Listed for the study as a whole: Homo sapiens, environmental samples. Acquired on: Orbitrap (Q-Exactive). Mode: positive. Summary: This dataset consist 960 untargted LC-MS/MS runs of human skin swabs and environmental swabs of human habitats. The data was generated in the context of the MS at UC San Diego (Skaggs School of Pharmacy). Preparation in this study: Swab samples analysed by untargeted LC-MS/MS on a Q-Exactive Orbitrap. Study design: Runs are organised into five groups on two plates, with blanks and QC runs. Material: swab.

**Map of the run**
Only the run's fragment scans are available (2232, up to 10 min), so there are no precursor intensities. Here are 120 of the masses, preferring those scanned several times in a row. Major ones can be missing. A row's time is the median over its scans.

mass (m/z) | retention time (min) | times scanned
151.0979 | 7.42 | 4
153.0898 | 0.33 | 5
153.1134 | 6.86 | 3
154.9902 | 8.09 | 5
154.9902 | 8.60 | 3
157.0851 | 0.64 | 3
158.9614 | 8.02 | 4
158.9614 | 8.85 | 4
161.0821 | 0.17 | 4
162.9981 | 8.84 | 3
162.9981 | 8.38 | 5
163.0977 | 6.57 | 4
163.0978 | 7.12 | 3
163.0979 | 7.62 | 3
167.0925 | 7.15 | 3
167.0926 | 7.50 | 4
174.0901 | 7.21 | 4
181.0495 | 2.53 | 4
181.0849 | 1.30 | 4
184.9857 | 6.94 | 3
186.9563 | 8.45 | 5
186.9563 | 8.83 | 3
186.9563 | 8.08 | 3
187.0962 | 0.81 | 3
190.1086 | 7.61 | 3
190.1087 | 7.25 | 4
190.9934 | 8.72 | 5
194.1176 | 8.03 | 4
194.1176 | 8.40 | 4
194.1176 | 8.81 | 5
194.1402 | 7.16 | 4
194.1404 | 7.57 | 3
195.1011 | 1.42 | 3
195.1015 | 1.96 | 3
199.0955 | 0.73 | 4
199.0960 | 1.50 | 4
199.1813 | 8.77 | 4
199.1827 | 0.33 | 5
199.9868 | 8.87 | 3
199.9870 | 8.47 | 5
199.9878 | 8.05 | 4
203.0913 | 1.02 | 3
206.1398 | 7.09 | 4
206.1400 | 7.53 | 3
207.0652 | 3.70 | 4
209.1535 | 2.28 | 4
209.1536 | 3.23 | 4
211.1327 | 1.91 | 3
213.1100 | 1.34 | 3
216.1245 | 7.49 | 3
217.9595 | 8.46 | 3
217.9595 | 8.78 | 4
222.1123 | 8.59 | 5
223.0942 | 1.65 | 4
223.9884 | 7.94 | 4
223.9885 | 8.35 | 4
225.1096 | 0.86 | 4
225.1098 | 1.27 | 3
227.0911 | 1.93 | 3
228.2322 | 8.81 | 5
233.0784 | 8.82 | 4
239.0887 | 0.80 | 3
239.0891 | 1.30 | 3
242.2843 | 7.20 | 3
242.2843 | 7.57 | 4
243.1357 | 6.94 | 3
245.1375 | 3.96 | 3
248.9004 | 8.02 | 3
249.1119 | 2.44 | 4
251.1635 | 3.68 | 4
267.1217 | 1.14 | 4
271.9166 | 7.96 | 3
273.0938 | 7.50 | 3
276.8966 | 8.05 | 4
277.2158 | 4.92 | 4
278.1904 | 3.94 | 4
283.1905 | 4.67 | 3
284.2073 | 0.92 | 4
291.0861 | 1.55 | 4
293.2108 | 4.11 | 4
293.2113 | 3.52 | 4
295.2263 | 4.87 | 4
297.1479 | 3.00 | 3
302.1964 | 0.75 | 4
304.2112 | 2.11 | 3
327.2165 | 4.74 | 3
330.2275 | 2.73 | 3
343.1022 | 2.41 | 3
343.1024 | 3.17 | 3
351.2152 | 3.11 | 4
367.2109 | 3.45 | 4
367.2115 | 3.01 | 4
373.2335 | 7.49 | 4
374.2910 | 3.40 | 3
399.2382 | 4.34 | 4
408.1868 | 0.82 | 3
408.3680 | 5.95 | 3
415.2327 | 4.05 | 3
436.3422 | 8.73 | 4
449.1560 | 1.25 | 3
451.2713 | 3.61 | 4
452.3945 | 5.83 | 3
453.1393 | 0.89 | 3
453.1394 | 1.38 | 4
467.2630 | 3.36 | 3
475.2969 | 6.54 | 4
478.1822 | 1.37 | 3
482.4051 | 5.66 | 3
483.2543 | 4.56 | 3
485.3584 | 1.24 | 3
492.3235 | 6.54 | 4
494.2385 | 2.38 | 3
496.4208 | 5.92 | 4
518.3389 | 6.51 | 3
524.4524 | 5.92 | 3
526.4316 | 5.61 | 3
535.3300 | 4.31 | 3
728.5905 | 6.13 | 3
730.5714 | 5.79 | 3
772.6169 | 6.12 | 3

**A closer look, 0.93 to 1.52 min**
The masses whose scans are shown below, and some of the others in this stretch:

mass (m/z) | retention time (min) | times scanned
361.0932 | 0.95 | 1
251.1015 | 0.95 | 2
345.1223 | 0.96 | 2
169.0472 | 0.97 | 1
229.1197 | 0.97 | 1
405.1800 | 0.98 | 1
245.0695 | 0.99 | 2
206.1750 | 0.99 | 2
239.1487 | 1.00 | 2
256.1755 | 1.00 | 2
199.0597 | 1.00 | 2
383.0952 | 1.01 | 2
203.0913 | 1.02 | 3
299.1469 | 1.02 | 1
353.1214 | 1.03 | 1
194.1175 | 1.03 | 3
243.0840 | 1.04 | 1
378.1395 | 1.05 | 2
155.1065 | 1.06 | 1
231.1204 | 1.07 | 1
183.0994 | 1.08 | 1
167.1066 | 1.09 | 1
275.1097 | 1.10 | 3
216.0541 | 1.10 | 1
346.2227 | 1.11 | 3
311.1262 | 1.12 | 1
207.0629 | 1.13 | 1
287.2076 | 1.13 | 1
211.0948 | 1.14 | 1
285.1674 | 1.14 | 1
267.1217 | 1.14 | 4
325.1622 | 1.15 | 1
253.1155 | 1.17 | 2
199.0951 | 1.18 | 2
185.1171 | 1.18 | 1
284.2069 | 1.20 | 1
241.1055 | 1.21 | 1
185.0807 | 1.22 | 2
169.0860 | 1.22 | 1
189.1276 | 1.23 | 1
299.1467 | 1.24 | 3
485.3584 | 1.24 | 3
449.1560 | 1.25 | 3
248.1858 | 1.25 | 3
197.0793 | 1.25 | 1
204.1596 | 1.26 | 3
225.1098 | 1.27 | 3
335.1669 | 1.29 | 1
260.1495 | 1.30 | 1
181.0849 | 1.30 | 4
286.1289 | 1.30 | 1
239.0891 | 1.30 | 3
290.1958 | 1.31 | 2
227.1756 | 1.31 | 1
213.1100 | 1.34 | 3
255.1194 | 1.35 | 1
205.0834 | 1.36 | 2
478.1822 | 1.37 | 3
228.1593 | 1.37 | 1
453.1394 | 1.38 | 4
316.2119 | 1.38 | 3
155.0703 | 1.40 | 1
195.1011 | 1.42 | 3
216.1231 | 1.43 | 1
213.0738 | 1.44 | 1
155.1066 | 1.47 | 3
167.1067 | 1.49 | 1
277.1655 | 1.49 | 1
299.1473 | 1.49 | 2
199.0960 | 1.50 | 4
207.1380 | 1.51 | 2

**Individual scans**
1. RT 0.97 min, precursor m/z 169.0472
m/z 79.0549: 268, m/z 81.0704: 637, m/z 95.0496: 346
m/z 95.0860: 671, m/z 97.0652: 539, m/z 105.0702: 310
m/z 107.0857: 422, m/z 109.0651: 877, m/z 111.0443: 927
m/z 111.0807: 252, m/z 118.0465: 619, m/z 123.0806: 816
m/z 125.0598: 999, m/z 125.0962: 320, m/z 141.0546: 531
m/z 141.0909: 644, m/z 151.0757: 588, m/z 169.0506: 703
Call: By mass alone: 97.0652 C6H9O+. Formula: undetermined. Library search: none.

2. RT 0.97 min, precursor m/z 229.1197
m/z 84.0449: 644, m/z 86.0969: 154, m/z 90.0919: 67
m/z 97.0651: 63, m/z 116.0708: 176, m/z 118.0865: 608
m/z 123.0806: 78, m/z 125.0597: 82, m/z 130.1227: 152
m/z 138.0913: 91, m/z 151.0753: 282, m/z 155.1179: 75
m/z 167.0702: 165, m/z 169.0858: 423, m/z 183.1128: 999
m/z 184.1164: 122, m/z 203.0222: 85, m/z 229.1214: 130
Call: By mass alone: 118.0865 C5H12NO2+, 116.0708 C5H10NO2+, 97.0651 C6H9O+, 90.0919 C4H12NO+, 86.0969 C5H12N+, 84.0449 C4H6NO+. Possible markers: 86.0969 (leucine or isoleucine immonium), 84.0449 (glutamate or glutamine fragment). Formula: undetermined. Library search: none.

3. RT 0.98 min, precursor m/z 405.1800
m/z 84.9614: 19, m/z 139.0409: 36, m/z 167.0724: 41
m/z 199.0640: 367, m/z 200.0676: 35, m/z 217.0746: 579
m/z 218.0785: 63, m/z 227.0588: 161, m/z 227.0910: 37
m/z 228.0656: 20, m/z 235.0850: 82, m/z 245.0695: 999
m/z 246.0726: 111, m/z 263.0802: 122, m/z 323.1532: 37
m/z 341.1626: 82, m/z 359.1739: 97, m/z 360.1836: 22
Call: Candidate ion formulas, none certain: C16H29N4O6S+, score 0.08. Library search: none.

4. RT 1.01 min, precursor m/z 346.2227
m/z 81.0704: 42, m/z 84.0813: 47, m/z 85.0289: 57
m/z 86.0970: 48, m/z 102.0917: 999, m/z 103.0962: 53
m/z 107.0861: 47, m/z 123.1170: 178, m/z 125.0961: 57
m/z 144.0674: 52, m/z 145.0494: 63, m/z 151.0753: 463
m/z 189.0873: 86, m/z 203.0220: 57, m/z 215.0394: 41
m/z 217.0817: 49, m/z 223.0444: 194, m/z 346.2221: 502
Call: C17H32NO6+; most likely C17H31NO6 as [M+H]+. No structure assigned. This scan alone may not settle the call. (p = 0.91).
Fragment ions: m/z 81.0704 C6H9+; m/z 84.0813 C5H10N+; m/z 85.0289 C4H5O2+; m/z 86.0970 C5H12N+; m/z 102.0917 C5H12NO+; m/z 107.0861 C8H11+; m/z 123.1170 C9H15+; m/z 145.0494 C6H9O4+; m/z 151.0753 C9H11O2+; m/z 346.2221 C17H32NO6+ precursor
Structure candidates for C17H31NO6 [M+H]+, most likely first: CC1(C)CC(O)CC(C)(C)N1CCOC(=O)CCC(=O)OCCO (in silico): 0.15; COC(=O)CC(OCCN1C(C)(C)CC(O)CC1(C)C)C(=O)OC: 0.04; none of these: 0.81

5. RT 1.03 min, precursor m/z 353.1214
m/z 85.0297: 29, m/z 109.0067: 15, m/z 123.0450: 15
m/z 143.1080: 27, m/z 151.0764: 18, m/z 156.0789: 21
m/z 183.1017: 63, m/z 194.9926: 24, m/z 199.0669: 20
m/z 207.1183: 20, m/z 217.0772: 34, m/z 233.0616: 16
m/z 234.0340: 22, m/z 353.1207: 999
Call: Ion formula probably C15H22NaO8+. This scan alone may not settle the call.

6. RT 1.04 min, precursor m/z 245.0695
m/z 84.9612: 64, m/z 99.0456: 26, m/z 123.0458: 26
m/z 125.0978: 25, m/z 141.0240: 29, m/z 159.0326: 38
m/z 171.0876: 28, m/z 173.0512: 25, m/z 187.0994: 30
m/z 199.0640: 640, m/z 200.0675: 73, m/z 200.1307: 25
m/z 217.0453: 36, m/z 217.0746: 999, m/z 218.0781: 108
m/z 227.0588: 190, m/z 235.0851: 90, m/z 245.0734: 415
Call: Reads as metal adduct ion. (p = 0.85)

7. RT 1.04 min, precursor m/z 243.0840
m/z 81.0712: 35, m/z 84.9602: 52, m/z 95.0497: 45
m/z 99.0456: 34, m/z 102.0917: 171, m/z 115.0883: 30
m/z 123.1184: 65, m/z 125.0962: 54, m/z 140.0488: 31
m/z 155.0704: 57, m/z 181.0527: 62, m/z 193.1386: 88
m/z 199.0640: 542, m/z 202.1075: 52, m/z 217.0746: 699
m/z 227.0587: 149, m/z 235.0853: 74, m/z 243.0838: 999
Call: Ion formula C9H16NaO6+; adduct and structure open. This ion alone may not settle the call. Much of the strong signal is not assigned to this ion.

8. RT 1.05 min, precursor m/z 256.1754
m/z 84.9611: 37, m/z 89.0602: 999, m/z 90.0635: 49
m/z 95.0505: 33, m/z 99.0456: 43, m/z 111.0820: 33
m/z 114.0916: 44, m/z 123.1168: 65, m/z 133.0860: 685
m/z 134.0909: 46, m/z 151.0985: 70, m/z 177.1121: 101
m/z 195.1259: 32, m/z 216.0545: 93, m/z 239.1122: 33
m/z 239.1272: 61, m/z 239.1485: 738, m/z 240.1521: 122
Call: Likely pentaethylene glycol, OCCOCCOCCOCCOCCO (C10H22O6, [M+NH4]+). (p = 0.88). Likely class: Organooxygen compounds.
Fragment ions: m/z 89.0602 C4H9O2+ (piece *CCOCCO); m/z 123.1168 C9H15+; m/z 133.0860 C6H13O3+ (piece *CCOCCOCCO); m/z 177.1121 C8H17O4+ (piece *CCOCCOCCOCCO); m/z 239.1485 C10H23O6+ (loss of NH3)
Structure candidates for C10H22O6 [M+NH4]+, most likely first: pentaethylene glycol, OCCOCCOCCOCCOCCO: 0.88; none of these: 0.12

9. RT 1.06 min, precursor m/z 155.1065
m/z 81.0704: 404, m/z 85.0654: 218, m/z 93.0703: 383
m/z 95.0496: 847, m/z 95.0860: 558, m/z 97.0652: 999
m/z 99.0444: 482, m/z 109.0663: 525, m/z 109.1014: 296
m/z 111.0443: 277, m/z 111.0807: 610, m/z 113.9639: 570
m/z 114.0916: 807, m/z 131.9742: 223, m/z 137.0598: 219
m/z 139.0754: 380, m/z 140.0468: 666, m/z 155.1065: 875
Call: C9H15O2+; most likely C9H14O2 as [M+H]+. No structure assigned. (p = 0.83).
Fragment ions: m/z 81.0704 C6H9+ (loss of C3H6O2); m/z 85.0654 C5H9O+ (loss of C4H6O); m/z 93.0703 C7H9+ (loss of C2H6O2); m/z 95.0496 C6H7O+ (loss of C3H8O); m/z 95.0860 C7H11+ (loss of C2H4O2); m/z 97.0652 C6H9O+ (loss of C3H6O); m/z 99.0444 C5H7O2+ (loss of C4H8); m/z 109.1014 C8H13+ (loss of CH2O2); m/z 111.0443 C6H7O2+ (loss of C3H8); m/z 111.0807 C7H11O+ (loss of C2H4O); m/z 139.0754 C8H11O2+ (loss of CH4); m/z 155.1065 C9H15O2+ precursor

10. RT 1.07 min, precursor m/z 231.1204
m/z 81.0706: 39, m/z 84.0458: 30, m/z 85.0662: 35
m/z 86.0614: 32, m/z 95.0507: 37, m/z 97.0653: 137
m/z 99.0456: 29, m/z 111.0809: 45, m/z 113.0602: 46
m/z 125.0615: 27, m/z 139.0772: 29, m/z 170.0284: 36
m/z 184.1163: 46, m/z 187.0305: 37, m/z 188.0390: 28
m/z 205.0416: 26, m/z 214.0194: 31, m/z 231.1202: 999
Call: Ion formula C9H20NaO5+; adduct and structure open. This ion alone may not settle the call.

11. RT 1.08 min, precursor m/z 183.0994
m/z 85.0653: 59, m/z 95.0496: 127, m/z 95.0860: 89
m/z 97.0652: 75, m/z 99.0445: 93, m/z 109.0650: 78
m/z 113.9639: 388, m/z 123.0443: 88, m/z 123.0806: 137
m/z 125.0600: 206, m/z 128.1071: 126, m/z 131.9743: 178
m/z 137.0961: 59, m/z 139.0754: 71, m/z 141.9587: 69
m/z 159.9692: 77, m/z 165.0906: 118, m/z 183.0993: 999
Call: By mass alone: 125.0600 C7H9O2+, 123.0443 C7H7O2+, 109.0650 C7H9O+, 85.0653 C5H9O+. Formula: undetermined. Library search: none.

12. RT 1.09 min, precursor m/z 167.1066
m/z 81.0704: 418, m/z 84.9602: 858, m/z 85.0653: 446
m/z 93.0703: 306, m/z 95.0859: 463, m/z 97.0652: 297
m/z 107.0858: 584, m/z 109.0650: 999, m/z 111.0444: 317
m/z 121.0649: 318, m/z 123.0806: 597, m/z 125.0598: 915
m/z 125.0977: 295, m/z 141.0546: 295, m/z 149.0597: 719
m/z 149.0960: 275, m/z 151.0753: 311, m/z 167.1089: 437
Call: Losses from the precursor: C3H6 to 125.0598, C2H6O to 121.0649, C4H8 to 111.0444, C2H4O2 to 107.0858. By mass alone: 111.0444 C6H7O2+, 109.0650 C7H9O+, 107.0858 C8H11+, 97.0652 C6H9O+, 95.0859 C7H11+, 93.0703 C7H9+, 85.0653 C5H9O+, 81.0704 C6H9+. Formula: undetermined. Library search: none.

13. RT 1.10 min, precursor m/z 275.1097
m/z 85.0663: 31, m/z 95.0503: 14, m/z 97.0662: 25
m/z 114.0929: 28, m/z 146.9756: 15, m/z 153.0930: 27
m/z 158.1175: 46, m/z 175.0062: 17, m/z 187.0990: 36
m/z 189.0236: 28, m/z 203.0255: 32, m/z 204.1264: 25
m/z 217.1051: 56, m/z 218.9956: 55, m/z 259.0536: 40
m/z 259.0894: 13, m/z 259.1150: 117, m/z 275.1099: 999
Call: Ion formula probably C10H20NaO7+. This scan alone may not settle the call.

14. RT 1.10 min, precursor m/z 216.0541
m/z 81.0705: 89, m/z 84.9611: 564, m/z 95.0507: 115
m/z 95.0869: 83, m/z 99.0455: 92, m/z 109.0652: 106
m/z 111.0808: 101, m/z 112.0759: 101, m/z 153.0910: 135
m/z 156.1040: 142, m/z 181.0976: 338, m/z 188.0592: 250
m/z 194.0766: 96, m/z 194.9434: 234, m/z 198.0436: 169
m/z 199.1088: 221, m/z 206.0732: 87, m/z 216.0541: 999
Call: Losses from the precursor: H2O to 198.0436, CO to 188.0592. By mass alone: 112.0759 C6H10NO+, 111.0808 C7H11O+, 109.0652 C7H9O+, 81.0705 C6H9+. Formula: undetermined. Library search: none.

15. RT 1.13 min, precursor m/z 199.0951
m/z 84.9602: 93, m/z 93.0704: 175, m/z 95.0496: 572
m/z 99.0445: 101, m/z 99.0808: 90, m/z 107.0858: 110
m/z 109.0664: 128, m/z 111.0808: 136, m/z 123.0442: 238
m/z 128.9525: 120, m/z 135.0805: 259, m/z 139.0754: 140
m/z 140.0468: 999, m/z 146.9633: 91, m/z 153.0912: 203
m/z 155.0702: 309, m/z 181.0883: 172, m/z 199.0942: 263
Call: C10H15O4+; most likely C10H14O4 as [M+H]+. No structure assigned. This scan alone may not settle the call. (p = 0.79).
Fragment ions: m/z 93.0704 C7H9+; m/z 95.0496 C6H7O+; m/z 99.0445 C5H7O2+; m/z 99.0808 C6H11O+; m/z 107.0858 C8H11+ (loss of C2H4O4); m/z 111.0808 C7H11O+ (loss of C3H4O3); m/z 123.0442 C7H7O2+ (loss of C3H8O2); m/z 139.0754 C8H11O2+ (loss of C2H4O2); m/z 140.0468 C7H8O3+•; m/z 153.0912 C9H13O2+ (loss of CH2O2); m/z 155.0702 C8H11O3+ (loss of C2H4O)

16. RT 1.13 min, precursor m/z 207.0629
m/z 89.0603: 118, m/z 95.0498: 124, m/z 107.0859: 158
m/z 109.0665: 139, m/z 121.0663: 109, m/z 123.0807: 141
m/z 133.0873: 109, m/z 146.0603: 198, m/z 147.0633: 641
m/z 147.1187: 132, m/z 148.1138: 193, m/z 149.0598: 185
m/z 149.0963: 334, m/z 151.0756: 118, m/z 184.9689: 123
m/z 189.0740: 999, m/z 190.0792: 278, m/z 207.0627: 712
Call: Ion formula C9H12NaO4+; adduct and structure open. This ion alone may not settle the call. Much of the strong signal is not assigned to this ion.

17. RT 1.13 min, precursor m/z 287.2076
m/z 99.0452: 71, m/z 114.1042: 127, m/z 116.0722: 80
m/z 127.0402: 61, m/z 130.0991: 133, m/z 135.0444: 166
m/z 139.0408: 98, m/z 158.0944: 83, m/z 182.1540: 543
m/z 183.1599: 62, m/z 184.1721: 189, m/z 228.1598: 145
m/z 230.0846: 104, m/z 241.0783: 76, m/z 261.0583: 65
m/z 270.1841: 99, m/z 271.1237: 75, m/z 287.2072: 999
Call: Ion formula probably C13H27N4O3+. (p = 0.57).
Fragment ions: m/z 99.0452 C5H7O2+; m/z 127.0402 C6H7O3+; m/z 135.0444 C8H7O2+; m/z 182.1540 C11H20NO+; m/z 228.1598 C12H22NO3+ (loss of CH5N3); m/z 287.2072 C13H27N4O3+ precursor

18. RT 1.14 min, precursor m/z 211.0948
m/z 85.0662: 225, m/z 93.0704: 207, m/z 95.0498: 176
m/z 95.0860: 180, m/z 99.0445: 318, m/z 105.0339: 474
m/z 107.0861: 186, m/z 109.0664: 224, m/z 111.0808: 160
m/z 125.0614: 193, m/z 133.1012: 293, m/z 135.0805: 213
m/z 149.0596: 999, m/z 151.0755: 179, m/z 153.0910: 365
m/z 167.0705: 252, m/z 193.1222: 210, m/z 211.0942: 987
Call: Ion formula probably C9H16NaO4+. This spectrum alone may not be enough to confirm it.

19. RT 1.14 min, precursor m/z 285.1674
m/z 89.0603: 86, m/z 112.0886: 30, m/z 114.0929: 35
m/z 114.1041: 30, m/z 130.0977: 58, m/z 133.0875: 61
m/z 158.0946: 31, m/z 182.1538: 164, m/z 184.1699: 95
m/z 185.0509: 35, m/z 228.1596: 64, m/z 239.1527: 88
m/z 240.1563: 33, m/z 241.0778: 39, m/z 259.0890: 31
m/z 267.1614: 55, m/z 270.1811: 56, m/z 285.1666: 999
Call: By mass alone: 130.0977 C5H12N3O+, 89.0603 C4H9O2+. Possible markers: 89.0603 (polyethylene glycol unit). Formula: undetermined. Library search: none.

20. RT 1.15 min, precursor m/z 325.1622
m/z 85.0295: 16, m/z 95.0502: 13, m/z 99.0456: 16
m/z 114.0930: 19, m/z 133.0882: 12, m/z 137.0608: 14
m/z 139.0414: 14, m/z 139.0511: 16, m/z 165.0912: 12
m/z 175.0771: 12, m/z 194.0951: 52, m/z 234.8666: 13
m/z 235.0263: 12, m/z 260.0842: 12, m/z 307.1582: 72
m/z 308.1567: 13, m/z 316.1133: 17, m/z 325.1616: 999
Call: Ion formula probably C15H26NaO6+. This scan alone may not settle the call.

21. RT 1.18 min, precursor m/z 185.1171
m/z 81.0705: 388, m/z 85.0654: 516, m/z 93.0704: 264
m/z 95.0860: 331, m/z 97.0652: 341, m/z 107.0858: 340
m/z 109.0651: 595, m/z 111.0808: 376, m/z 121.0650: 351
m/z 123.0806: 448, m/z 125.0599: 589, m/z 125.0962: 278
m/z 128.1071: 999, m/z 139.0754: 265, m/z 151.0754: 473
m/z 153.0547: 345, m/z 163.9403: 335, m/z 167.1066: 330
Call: C10H17O3+; most likely C10H16O3 as [M+H]+. No structure assigned. (p = 0.94).
Fragment ions: m/z 81.0705 C6H9+; m/z 85.0654 C5H9O+; m/z 93.0704 C7H9+ (loss of C3H8O3); m/z 95.0860 C7H11+ (loss of C3H6O3); m/z 97.0652 C6H9O+ (loss of C4H8O2); m/z 107.0858 C8H11+ (loss of C2H6O3); m/z 109.0651 C7H9O+ (loss of C3H8O2); m/z 111.0808 C7H11O+ (loss of C3H6O2); m/z 121.0650 C8H9O+; m/z 125.0599 C7H9O2+ (loss of C3H8O); m/z 139.0754 C8H11O2+ (loss of C2H6O); m/z 151.0754 C9H11O2+; m/z 167.1066 C10H15O2+ (loss of H2O)

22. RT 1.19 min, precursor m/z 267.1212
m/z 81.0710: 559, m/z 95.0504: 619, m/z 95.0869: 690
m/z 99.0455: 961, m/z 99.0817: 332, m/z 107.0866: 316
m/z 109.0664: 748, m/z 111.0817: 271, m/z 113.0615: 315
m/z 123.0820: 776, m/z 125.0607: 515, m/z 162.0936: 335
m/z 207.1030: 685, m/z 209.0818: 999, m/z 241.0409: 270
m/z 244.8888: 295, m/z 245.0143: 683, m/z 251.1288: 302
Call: By mass alone: 125.0607 C7H9O2+. Formula: undetermined. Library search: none.

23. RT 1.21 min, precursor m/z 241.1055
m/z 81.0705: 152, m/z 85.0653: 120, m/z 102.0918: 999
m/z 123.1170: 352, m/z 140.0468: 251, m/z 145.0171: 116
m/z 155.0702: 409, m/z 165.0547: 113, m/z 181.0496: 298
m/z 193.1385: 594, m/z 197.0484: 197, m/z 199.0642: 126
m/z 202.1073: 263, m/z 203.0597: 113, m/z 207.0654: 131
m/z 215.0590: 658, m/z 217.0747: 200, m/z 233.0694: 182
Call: By mass alone: 123.1170 C9H15+, 102.0918 C5H12NO+, 85.0653 C5H9O+, 81.0705 C6H9+. Formula: undetermined. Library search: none.

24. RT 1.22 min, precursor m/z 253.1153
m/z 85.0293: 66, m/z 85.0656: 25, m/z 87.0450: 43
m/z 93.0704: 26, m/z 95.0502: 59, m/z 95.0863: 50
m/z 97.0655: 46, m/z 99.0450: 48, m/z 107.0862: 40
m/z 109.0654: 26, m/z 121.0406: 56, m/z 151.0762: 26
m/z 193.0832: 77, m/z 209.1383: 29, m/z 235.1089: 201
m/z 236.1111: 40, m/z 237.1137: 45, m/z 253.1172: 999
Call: By mass alone: 109.0654 C7H9O+, 99.0450 C5H7O2+, 97.0655 C6H9O+, 95.0863 C7H11+, 93.0704 C7H9+, 87.0450 C4H7O2+, 85.0656 C5H9O+, 85.0293 C4H5O2+. Formula: undetermined. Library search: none.

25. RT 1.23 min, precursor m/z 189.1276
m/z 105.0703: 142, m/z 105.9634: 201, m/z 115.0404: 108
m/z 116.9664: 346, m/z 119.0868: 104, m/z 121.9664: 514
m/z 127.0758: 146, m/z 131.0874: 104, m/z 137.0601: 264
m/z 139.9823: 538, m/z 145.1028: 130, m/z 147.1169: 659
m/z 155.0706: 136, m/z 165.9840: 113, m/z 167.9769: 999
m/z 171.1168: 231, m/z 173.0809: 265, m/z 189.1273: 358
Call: Ion formula probably C13H17O+. This scan alone may not settle the call. Much of the strong signal is not assigned to this ion.

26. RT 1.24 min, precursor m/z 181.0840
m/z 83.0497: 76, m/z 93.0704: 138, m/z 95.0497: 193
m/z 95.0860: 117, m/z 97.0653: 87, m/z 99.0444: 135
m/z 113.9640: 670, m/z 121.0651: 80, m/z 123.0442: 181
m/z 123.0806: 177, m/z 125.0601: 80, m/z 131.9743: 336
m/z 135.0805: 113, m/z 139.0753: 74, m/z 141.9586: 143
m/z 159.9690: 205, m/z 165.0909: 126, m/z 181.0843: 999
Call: Ion formula probably C8H14NaO3+. This spectrum alone may not be enough to confirm it.

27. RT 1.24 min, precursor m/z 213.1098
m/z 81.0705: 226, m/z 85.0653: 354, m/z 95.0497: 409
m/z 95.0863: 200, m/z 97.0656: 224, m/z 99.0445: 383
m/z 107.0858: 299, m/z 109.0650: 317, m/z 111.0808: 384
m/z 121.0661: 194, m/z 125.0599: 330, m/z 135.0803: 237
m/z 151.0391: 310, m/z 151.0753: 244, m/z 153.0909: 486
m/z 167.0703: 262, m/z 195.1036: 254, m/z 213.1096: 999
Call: By mass alone: 85.0653 C5H9O+. Formula: undetermined. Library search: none.

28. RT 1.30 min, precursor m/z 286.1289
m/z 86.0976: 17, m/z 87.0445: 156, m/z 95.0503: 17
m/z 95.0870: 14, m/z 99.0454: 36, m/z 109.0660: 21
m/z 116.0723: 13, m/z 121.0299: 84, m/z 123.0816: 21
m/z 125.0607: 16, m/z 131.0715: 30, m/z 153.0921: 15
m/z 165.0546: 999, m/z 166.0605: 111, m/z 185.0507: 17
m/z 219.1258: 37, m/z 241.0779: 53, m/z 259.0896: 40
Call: By mass alone: 87.0445 C4H7O2+. Candidate ion formulas, none certain: C13H20NO6+, score 0.48. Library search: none.

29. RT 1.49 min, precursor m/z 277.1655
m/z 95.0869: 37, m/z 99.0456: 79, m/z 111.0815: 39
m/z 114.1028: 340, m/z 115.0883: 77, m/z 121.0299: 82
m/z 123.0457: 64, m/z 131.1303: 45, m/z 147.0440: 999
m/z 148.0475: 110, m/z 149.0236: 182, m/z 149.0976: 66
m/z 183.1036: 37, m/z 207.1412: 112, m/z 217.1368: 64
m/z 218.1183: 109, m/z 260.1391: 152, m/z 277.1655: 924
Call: Likely Coumaroyl agmatine, NC(N)=NCCCCNC(=O)C=Cc1ccc(O)cc1 or a close isomer (C14H20N4O2, [M+H]+). (p = 0.84). Likely class: Cinnamic acids and derivatives. This scan alone may not settle the call.
Fragment ions: m/z 114.1028 C5H12N3+; m/z 147.0440 C9H7O2+; m/z 218.1183 C13H16NO2+ (loss of CH5N3); m/z 260.1391 C14H18N3O2+ (loss of NH3); m/z 277.1655 C14H21N4O2+ precursor
Structure candidates for C14H20N4O2 [M+H]+, most likely first: Coumaroyl agmatine, NC(N)=NCCCCNC(=O)C=Cc1ccc(O)cc1: 0.43; none of these: 0.57

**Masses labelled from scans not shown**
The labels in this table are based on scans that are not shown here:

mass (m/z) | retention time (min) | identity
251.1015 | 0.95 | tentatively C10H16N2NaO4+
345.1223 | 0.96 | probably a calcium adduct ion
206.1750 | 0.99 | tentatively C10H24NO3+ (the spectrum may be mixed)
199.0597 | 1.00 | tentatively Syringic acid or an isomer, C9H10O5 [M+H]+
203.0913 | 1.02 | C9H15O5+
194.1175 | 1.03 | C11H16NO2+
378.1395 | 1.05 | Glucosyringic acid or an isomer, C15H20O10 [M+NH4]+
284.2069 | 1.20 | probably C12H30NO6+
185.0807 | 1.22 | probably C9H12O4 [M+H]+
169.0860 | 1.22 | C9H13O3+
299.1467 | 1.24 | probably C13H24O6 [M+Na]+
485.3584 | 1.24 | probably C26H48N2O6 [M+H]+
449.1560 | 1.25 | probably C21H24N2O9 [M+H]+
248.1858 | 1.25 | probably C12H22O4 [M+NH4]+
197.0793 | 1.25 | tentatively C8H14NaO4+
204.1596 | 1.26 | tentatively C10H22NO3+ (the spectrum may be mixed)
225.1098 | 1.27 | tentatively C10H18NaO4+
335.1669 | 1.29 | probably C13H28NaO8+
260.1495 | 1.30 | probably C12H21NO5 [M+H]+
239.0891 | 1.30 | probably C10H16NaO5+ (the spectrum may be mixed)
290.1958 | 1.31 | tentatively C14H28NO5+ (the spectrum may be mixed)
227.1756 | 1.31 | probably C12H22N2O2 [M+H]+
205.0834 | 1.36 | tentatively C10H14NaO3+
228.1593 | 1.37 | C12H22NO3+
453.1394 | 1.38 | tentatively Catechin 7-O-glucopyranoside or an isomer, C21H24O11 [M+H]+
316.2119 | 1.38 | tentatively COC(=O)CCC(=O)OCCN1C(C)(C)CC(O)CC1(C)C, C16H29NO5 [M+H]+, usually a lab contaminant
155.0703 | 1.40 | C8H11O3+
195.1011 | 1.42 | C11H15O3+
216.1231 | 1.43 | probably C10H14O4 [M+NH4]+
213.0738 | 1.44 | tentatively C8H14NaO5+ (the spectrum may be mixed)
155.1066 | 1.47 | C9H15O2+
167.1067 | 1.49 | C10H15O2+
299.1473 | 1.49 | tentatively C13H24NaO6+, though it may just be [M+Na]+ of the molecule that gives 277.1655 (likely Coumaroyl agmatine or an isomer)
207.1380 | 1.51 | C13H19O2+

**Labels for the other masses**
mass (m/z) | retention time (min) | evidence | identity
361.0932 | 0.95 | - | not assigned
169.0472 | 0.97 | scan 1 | not assigned
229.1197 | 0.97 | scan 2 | not assigned
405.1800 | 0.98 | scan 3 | not assigned
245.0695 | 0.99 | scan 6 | probably a metal adduct ion
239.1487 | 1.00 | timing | probably [M+H]+ of the molecule that gives 256.1755 (likely pentaethylene glycol), usually a lab contaminant
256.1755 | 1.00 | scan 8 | likely pentaethylene glycol, C10H22O6 [M+NH4]+, usually a lab contaminant
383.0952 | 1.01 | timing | probably [M+Na]+ of the molecule that gives 378.1395 (Glucosyringic acid or an isomer)
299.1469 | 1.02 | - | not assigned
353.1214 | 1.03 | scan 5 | tentatively C15H22NaO8+
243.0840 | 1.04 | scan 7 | probably C9H16NaO6+ (the spectrum may be mixed)
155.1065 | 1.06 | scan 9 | probably C9H14O2 [M+H]+
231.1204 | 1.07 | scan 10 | probably C9H20NaO5+
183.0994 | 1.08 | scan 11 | not assigned
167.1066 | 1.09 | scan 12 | not assigned
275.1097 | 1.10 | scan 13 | tentatively C10H20NaO7+
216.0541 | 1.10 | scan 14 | not assigned
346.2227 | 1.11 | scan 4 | probably C17H31NO6 [M+H]+
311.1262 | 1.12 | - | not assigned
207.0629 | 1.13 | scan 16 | probably C9H12NaO4+ (the spectrum may be mixed)
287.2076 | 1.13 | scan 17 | tentatively C13H27N4O3+
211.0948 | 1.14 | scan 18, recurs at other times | tentatively C9H16NaO4+ (perhaps background, or a peak's tail)
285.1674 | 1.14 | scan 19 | not assigned
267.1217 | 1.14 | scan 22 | not assigned
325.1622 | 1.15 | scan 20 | tentatively C15H26NaO6+
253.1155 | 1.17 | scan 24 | not assigned
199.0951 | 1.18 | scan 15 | probably C10H14O4 [M+H]+
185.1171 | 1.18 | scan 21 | probably C10H16O3 [M+H]+
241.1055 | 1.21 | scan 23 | not assigned
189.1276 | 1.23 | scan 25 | tentatively C13H17O+ (the spectrum may be mixed)
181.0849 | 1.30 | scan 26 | tentatively C8H14NaO3+
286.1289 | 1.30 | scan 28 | not assigned
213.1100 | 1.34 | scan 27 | not assigned
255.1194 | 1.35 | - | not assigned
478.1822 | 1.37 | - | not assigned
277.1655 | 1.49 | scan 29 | likely Coumaroyl agmatine or an isomer, C14H20N4O2 [M+H]+
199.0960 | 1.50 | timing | probably [M+H]+ of the molecule that gives 216.1231 (C10H14O4)

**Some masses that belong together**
- At 1.00 min, 2 masses probably come from one molecule, likely pentaethylene glycol (C10H22O6), usually a lab contaminant: 256.1755 [M+NH4]+ and 239.1487 [M+H]+.
- At 1.05 min, 2 masses probably come from one molecule, Glucosyringic acid or an isomer (C15H20O10): 378.1395 [M+NH4]+ and 383.0952 [M+Na]+.
- At 1.43 min, 2 masses probably come from one molecule, C10H14O4: 216.1231 [M+NH4]+ and 199.0960 [M+H]+.